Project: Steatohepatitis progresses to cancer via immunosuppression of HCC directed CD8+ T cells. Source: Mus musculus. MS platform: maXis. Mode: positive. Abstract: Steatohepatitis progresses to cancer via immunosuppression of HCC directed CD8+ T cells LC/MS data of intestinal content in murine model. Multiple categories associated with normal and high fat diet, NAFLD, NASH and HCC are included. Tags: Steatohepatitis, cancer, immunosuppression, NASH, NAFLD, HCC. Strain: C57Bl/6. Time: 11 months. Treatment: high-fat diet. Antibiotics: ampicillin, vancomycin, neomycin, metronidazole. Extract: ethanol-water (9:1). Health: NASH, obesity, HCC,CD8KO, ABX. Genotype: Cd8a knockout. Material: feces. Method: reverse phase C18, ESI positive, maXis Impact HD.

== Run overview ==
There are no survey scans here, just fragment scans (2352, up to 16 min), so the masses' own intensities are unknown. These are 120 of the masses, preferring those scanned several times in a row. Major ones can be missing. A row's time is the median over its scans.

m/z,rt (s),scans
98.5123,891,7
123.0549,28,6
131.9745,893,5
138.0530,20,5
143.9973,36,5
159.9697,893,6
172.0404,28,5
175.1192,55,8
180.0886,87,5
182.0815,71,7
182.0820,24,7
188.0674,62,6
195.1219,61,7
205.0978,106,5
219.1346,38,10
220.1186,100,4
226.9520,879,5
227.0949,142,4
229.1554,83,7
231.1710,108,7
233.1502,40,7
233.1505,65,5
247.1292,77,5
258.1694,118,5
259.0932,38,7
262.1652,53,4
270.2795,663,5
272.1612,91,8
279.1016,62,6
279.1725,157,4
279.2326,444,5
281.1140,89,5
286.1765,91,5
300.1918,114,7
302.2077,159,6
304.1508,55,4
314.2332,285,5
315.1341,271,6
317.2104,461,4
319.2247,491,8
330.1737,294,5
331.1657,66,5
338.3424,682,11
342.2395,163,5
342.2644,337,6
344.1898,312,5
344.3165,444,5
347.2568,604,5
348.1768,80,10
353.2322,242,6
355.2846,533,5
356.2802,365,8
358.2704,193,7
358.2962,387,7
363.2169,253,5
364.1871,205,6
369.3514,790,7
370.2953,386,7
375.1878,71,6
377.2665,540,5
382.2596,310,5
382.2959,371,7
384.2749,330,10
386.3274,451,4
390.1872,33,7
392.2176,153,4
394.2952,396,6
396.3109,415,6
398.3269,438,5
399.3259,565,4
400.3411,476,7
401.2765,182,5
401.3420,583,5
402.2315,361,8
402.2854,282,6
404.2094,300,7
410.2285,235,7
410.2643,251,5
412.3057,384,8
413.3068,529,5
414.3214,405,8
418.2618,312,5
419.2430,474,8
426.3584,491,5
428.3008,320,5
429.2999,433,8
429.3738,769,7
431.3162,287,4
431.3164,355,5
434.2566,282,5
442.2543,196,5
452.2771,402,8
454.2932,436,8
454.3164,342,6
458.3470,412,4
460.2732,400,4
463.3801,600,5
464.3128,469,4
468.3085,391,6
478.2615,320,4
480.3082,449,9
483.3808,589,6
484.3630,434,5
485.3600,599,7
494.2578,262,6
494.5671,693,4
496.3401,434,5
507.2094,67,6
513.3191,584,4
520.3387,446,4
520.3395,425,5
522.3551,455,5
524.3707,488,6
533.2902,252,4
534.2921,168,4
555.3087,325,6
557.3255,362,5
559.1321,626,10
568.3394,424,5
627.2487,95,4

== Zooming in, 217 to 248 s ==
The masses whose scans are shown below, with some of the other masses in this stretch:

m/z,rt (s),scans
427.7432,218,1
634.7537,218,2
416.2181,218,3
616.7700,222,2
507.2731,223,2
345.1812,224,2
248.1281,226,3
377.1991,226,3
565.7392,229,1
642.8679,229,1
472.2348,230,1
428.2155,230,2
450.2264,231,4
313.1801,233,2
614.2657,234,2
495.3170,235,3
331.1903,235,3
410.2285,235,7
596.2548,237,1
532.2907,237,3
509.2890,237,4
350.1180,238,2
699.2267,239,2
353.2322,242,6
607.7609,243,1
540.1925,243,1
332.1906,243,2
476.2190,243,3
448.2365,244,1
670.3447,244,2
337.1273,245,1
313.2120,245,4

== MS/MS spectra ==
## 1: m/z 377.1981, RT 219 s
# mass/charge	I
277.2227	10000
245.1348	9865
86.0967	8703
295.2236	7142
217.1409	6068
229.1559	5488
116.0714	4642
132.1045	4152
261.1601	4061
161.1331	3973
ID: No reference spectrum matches. No confident formula. Small ions: 161.1331 C12H17+, 116.0714 C5H10NO2+, 86.0967 C5H12N+.

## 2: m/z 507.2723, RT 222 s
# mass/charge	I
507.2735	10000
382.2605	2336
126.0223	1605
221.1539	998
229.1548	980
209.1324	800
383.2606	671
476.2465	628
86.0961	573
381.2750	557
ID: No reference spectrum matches. No confident formula. Small ions: 86.0961 C5H12N+.

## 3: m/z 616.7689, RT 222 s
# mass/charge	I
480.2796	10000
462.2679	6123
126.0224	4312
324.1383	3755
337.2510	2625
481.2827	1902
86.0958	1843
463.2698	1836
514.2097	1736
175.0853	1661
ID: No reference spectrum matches. No confident formula. Small ions: 86.0958 C5H12N+.

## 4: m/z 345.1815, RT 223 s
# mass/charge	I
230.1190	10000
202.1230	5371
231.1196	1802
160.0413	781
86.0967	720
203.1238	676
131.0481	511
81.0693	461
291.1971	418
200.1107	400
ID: C19H25N2O4+; most likely C19H24N2O4 as [M+H]+. No structure assigned.
Possible structures for C19H24N2O4 [M+H]+ (probability):
  CC(C)C(NC(=O)C=Cc1ccccc1)C(=O)N1CCCC1C(=O)O, p=0.16
  O=C(O)C1CCCN1C(=O)C1CCCN1C(=O)CCc1ccccc1 (in silico), p=0.07
  not listed, p=0.77
Peaks:
  230.1190 C14H16NO2+
  202.1230 C13H16NO+
  131.0481 C9H7O+
  86.0967 C5H12N+
  81.0693 C6H9+

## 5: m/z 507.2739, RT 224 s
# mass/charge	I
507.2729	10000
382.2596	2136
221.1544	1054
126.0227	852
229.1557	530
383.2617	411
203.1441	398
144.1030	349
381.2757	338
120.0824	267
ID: Tentative composition C23H43N2O8S+.
Possible structures for C23H42N2O8S [M+H]+ (probability):
  C[N+](C)(C)CC(CC(=O)[O-])OC(=O)CCCCCCCC=CCCCC(=O)NCCS(=O)(=O)O (in silico), p=0.19
  not listed, p=0.81
Peaks:
  507.2729 precursor
  229.1557 C11H21N2O3+
  221.1544 C14H21O2+
  144.1030 C7H14NO2+
  126.0227 C2H8NO3S+

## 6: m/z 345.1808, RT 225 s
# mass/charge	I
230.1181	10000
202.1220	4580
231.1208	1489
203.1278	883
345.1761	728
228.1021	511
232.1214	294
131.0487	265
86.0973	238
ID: C19H25N2O4+; most likely C19H24N2O4 as [M+H]+. No structure assigned.
Possible structures for C19H24N2O4 [M+H]+ (probability):
  CC(C)C(NC(=O)C=Cc1ccccc1)C(=O)N1CCCC1C(=O)O, p=0.16
  O=C(O)C1CCCN1C(=O)C1CCCN1C(=O)CCc1ccccc1 (in silico), p=0.07
  not listed, p=0.77
Peaks:
  230.1181 C14H16NO2+
  228.1021 C14H14NO2+
  202.1220 C13H16NO+

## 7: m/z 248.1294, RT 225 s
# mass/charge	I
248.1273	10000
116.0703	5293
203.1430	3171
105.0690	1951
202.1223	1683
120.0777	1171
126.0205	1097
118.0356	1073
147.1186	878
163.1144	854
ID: C14H18NO3+; most likely C14H17NO3 as [M+H]+. No structure assigned.
Peaks:
  248.1273 precursor
  202.1223 C13H16NO+ (loss of CH2O2)
  116.0703 C5H10NO2+
  105.0690 C8H9+

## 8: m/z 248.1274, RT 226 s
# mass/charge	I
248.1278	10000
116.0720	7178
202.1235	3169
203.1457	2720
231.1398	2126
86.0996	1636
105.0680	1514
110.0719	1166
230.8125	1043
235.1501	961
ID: C14H18NO3+; most likely C14H17NO3 as [M+H]+. No structure assigned.
Peaks:
  248.1278 precursor
  202.1235 C13H16NO+ (loss of CH2O2)
  116.0720 C5H10NO2+

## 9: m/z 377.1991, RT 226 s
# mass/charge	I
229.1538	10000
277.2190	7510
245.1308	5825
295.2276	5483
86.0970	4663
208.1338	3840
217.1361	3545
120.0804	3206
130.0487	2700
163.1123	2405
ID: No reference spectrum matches. No confident formula. Small ions: 86.0970 C5H12N+.

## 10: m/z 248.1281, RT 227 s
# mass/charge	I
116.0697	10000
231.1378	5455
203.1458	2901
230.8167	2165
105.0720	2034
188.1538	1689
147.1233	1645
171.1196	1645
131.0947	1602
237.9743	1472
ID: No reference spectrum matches. No confident formula. Small ions: 147.1233 C5H15N4O+, 116.0697 C5H10NO2+.

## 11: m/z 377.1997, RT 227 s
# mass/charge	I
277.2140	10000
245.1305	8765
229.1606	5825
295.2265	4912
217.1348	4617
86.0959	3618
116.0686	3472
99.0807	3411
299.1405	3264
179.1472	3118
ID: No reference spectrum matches. No confident formula. Small ions: 86.0959 C5H12N+.

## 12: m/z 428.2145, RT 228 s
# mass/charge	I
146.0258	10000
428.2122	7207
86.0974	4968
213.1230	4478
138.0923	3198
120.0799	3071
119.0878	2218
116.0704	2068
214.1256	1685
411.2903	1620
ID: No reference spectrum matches. No confident formula. Small ions: 116.0704 C5H10NO2+, 86.0974 C5H12N+.

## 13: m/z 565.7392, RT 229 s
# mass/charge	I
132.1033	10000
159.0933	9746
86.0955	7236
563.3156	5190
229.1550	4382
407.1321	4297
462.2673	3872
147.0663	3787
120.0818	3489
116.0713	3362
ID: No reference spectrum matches. No confident formula. Small ions: 132.1033 C6H14NO2+, 116.0713 C5H10NO2+, 86.0955 C5H12N+.

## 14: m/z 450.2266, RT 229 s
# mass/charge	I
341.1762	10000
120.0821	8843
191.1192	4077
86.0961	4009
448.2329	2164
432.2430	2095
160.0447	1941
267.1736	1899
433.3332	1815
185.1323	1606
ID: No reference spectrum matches. Candidate ion formulas, none certain: C20H37NO8P+, score 0.09. Small ions: 86.0961 C5H12N+.

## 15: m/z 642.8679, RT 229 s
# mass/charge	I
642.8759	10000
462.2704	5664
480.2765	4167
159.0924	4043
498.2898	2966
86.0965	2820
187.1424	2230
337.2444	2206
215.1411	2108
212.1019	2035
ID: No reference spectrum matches. No confident formula. Small ions: 86.0965 C5H12N+.

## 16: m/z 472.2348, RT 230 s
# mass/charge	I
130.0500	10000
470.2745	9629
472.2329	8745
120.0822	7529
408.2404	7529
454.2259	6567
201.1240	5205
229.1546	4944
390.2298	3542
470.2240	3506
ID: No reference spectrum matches. No confident formula. Neutral losses: H2O to 454.2259.

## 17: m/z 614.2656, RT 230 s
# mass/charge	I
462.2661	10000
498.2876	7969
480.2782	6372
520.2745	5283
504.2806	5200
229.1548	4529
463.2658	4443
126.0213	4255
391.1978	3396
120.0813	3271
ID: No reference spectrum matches. No confident formula. Small ions: 120.0813 C8H10N+.

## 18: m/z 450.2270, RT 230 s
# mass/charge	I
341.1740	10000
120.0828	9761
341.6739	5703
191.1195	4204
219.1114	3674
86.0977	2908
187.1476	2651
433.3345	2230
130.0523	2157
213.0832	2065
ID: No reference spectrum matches. No confident formula. Small ions: 86.0977 C5H12N+.

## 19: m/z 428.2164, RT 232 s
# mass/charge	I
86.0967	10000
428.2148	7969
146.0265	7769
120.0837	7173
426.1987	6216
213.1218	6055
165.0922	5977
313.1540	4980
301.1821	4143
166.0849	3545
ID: Tentative composition C23H30N3O5+. This ion alone may not settle the call.
Peaks:
  428.2148 precursor
  313.1540 C18H21N2O3+
  213.1218 C10H17N2O3+
  166.0849 C9H12NO2+
  165.0922 C10H13O2+
  86.0967 C5H12N+

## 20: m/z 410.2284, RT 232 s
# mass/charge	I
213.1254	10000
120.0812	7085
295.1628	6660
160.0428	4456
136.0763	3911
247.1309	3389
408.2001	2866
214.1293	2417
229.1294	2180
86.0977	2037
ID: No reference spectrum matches. No confident formula. Small ions: 120.0812 C8H10N+, 86.0977 C5H12N+.

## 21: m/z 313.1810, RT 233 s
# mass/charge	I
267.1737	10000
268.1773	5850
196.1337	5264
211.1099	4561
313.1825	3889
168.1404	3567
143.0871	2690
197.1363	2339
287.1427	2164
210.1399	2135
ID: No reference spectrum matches. No confident formula. Neutral losses: CH2O2 to 267.1737.

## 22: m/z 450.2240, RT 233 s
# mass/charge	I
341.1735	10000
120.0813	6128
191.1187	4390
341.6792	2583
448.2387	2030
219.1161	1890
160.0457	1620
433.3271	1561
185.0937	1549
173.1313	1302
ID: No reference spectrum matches. Candidate ion formulas, none certain: C22H32N3O7+, score 0.09. Small ions: 120.0813 C8H10N+.

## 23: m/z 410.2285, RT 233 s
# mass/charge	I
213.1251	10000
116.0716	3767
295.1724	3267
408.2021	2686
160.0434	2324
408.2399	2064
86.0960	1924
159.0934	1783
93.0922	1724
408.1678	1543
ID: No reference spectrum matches. No confident formula. Small ions: 116.0716 C5H10NO2+, 86.0960 C5H12N+.

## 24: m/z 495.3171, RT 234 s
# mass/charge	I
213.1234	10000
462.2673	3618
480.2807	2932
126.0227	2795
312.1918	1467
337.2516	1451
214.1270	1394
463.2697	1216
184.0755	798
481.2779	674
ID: Tentative composition C25H43N4O6+.
Peaks:
  312.1918 C15H26N3O4+
  213.1234 C10H17N2O3+
  184.0755 C12H10NO+

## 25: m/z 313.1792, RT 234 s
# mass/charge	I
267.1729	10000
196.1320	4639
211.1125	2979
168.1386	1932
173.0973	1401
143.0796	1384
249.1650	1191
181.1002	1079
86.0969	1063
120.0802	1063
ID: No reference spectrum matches. No confident formula. Neutral losses: CH2O2 to 267.1729, CH2O2 + H2O to 249.1650. Small ions: 86.0969 C5H12N+.

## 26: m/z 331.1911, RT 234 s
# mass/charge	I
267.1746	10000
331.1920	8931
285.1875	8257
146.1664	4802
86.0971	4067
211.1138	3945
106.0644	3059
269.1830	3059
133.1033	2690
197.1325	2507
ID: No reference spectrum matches. No confident formula. Neutral losses: CH2O2 to 285.1875, CH2O2 + H2O to 267.1746. Small ions: 146.1664 C7H20N3+, 86.0971 C5H12N+.

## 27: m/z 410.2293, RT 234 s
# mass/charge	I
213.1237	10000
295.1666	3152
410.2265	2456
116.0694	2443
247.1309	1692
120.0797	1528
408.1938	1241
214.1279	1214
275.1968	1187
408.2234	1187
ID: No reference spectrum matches. Candidate ion formulas, none certain: C20H32N3O6+, score 0.12. Small ions: 116.0694 C5H10NO2+.

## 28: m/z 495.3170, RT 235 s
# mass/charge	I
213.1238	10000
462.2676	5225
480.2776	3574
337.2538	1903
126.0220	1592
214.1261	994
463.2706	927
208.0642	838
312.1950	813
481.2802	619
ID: Tentative composition C25H43N4O6+.
Peaks:
  312.1950 C15H26N3O4+
  213.1238 C10H17N2O3+

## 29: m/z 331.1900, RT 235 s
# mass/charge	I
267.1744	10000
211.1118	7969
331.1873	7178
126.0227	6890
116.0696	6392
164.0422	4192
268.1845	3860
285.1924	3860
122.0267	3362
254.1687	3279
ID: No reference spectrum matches. No confident formula. Neutral losses: CH2O2 + H2O to 267.1744. Small ions: 116.0696 C5H10NO2+.

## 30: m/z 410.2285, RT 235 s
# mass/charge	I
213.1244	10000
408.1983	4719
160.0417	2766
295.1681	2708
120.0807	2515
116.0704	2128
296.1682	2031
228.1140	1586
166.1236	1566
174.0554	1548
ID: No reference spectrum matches. No confident formula. Small ions: 116.0704 C5H10NO2+.

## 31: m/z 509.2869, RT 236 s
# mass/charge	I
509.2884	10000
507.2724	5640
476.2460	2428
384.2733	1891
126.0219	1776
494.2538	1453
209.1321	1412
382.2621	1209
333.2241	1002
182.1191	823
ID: C23H45N2O8S+; most likely C23H44N2O8S as [M+H]+. No structure assigned. This scan alone may not settle the call.
Possible structures for C23H44N2O8S [M+H]+ (probability):
  C[N+](C)(C)CC(CC(=O)[O-])OC(=O)CCCCCCCCCCCCC(=O)NCCS(=O)(=O)O (in silico), p=0.17
  not listed, p=0.83
Peaks:
  509.2884 precursor
  384.2733 C21H38NO5+
  182.1191 C10H16NO2+
  126.0219 C2H8NO3S+

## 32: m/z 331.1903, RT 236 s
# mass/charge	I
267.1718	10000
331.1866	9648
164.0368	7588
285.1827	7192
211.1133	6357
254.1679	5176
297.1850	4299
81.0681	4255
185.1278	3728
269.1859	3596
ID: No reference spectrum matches. No confident formula. Neutral losses: CH2O2 to 285.1827, CH2O2 + H2O to 267.1718.

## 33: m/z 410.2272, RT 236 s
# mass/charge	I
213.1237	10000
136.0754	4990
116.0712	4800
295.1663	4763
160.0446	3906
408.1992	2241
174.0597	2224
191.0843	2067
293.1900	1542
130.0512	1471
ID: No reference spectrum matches. No confident formula. Small ions: 116.0712 C5H10NO2+.

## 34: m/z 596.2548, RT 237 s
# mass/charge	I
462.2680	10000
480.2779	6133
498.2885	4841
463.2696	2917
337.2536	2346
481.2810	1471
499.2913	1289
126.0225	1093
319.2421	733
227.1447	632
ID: Tentatively 3-Sulfocholyltaurine, CC(CCC(=O)NCCS(=O)(=O)O)C1CCC2C3C(O)CC4CC(OS(=O)(=O)O)CCC4(C)C3CC(O)C12C or a related isomer (C26H45NO10S2, [M+H]+).
Possible structures for C26H45NO10S2 [M+H]+ (probability):
  3-Sulfocholyltaurine, CC(CCC(=O)NCCS(=O)(=O)O)C1CCC2C3C(O)CC4CC(OS(=O)(=O)O)CCC4(C)C3CC(O)C12C, p=0.32
  CC(CCC(=O)NCCS(=O)(=O)O)C1CCC2C3C(OS(=O)(=O)O)CC4CC(O)CCC4(C)C3CC(O)C12C, p=0.07
  CC(CCC(=O)NCCS(=O)(=O)O)C1CCC2C3C(OS(=O)(=O)O)C(O)C4CC(O)CCC4(C)C3CCC12C, p=0.03
  not listed, p=0.58
Peaks:
  498.2885 C26H44NO6S+ (loss of H2O4S)
  126.0225 C2H8NO3S+

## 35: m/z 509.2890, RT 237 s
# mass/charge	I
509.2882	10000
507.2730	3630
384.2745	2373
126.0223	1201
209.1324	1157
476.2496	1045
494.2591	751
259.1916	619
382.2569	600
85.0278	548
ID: C23H45N2O8S+; most likely C23H44N2O8S as [M+H]+. No structure assigned.
Possible structures for C23H44N2O8S [M+H]+ (probability):
  C[N+](C)(C)CC(CC(=O)[O-])OC(=O)CCCCCCCCCCCCC(=O)NCCS(=O)(=O)O (in silico), p=0.21
  not listed, p=0.79
Peaks:
  509.2882 precursor
  384.2745 C21H38NO5+
  382.2569 C21H36NO5+
  259.1916 C14H27O4+
  126.0223 C2H8NO3S+
  85.0278 C4H5O2+

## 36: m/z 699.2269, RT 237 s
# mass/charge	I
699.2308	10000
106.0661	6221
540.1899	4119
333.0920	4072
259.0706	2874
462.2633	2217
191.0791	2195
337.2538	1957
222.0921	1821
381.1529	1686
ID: Tentatively CC1(C)SC(C(NC(=O)C(N)c2ccccc2)C(=O)NC(C(=O)NC2C(=O)N3C2SC(C)(C)C3C(=O)O)c2ccccc2)NC1C(=O)O or a related isomer (C32H38N6O8S2, [M+H]+).
Peaks:
  699.2308 precursor
  106.0661 C7H8N+

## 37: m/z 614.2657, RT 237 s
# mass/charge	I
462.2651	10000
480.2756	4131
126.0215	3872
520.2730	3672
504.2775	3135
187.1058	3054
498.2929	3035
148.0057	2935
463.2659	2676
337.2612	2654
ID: Tentative composition C26H48NO11S2+. This ion alone may not settle the call.
Peaks:
  148.0057 C4H6NO3S+
  126.0215 C2H8NO3S+

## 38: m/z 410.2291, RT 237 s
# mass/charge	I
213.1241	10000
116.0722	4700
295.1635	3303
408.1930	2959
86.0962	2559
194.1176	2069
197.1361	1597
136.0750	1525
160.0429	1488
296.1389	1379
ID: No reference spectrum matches. No confident formula. Small ions: 116.0722 C5H10NO2+, 86.0962 C5H12N+.

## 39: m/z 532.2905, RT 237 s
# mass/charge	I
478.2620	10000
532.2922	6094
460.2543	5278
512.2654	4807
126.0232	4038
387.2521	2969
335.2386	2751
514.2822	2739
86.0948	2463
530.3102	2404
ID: C26H46NO8S+; most likely C26H45NO8S as [M+H]+. No structure assigned. Likely class: Steroids and steroid derivatives. This scan alone may not settle the call.
Possible structures for C26H45NO8S [M+H]+ (probability):
  CC(CCC(=O)NCCS(=O)(=O)O)C1CCC2C3C(O)CC4C(O)C(O)CCC4(C)C3CC(O)C12C, p=0.04
  CC(CCC(=O)NCCS(=O)(=O)O)C1CCC2C3C(O)C(O)C4CC(O)CCC4(C)C3CC(O)C12C (in silico), p=0.03
  CC(CCC(=O)NCCS(=O)(=O)O)C1CCC2(O)C3C(O)CC4CC(O)CC(O)C4(C)C3CCC12C, p=0.03
  not listed, p=0.90
Peaks:
  532.2922 precursor
  514.2822 C26H44NO7S+ (loss of H2O)
  478.2620 C26H40NO5S+ (loss of 3 H2O)
  460.2543 C26H38NO4S+
  126.0232 C2H8NO3S+
  86.0948 C5H12N+

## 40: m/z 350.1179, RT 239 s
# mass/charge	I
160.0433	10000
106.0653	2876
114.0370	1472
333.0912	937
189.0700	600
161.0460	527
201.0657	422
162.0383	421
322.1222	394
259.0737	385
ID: Likely Ampicillin, CC1(C)SC2C(NC(=O)C(N)c3ccccc3)C(=O)N2C1C(=O)O or a close isomer (C16H19N3O4S, [M+H]+).
Peaks:
  333.0912 C16H17N2O4S+ (loss of NH3)
  201.0657 C11H9N2O2+
  162.0383 C9H8NS+
  160.0433 C6H10NO2S+
  114.0370 C5H8NS+
  106.0653 C7H8N+

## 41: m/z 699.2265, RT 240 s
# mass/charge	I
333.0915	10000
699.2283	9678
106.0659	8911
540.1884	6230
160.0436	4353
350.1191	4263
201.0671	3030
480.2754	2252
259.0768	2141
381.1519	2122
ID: Elutes with scan 40, and together they fit one molecule, C16H19N3O4S, as [M+H]+ there and [2M+H]+ here. Going by this scan only: Likely CC1(C)SC(C(NC(=O)C(N)c2ccccc2)C(=O)NC(C(=O)NC2C(=O)N3C2SC(C)(C)C3C(=O)O)c2ccccc2)NC1C(=O)O or a close isomer (C32H38N6O8S2, [M+H]+).
Peaks:
  699.2283 precursor
  160.0436 C6H10NO2S+
  106.0659 C7H8N+

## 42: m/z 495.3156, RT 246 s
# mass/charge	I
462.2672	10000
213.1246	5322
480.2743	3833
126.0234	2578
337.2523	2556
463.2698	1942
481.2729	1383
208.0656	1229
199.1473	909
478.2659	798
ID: Tentative composition C25H43N4O6+.
Peaks:
  213.1246 C10H17N2O3+
  199.1473 C15H19+

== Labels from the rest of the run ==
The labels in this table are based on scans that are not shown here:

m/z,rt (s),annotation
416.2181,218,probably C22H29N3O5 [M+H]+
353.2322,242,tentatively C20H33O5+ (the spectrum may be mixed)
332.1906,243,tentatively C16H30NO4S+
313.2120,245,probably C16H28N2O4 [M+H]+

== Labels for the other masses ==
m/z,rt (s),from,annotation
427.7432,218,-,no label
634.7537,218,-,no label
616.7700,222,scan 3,no label
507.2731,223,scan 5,tentatively C23H43N2O8S+
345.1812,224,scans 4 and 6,probably C19H24N2O4 [M+H]+
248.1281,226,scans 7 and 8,probably C14H17NO3 [M+H]+
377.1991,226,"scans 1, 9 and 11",no label
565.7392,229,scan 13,no label
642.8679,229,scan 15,no label
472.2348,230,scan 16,no label
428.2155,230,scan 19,tentatively C23H30N3O5+
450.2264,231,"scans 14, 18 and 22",no label
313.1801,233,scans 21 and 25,no label
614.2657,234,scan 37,tentatively C26H48NO11S2+
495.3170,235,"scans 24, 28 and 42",tentatively C25H43N4O6+
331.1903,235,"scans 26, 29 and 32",no label
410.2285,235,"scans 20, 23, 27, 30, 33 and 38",no label
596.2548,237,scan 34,"tentatively 3-Sulfocholyltaurine or an isomer, C26H45NO10S2 [M+H]+"
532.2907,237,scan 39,probably C26H45NO8S [M+H]+
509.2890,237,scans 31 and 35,probably C23H44N2O8S [M+H]+
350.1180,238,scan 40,"likely Ampicillin or an isomer, C16H19N3O4S [M+H]+"
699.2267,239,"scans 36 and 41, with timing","likely CC1(C)SC(C(NC(=O)C(N)c2ccccc2)C(=O)NC(C(=O)NC2C(=O)N3C2SC(C)(C)C3C(=O)O)c2ccccc2)NC1C(=O)O or an isomer, C32H38N6O8S2 [M+H]+, though it may just be [2M+H]+ of the molecule that gives 350.1180 (likely Ampicillin or an isomer)"
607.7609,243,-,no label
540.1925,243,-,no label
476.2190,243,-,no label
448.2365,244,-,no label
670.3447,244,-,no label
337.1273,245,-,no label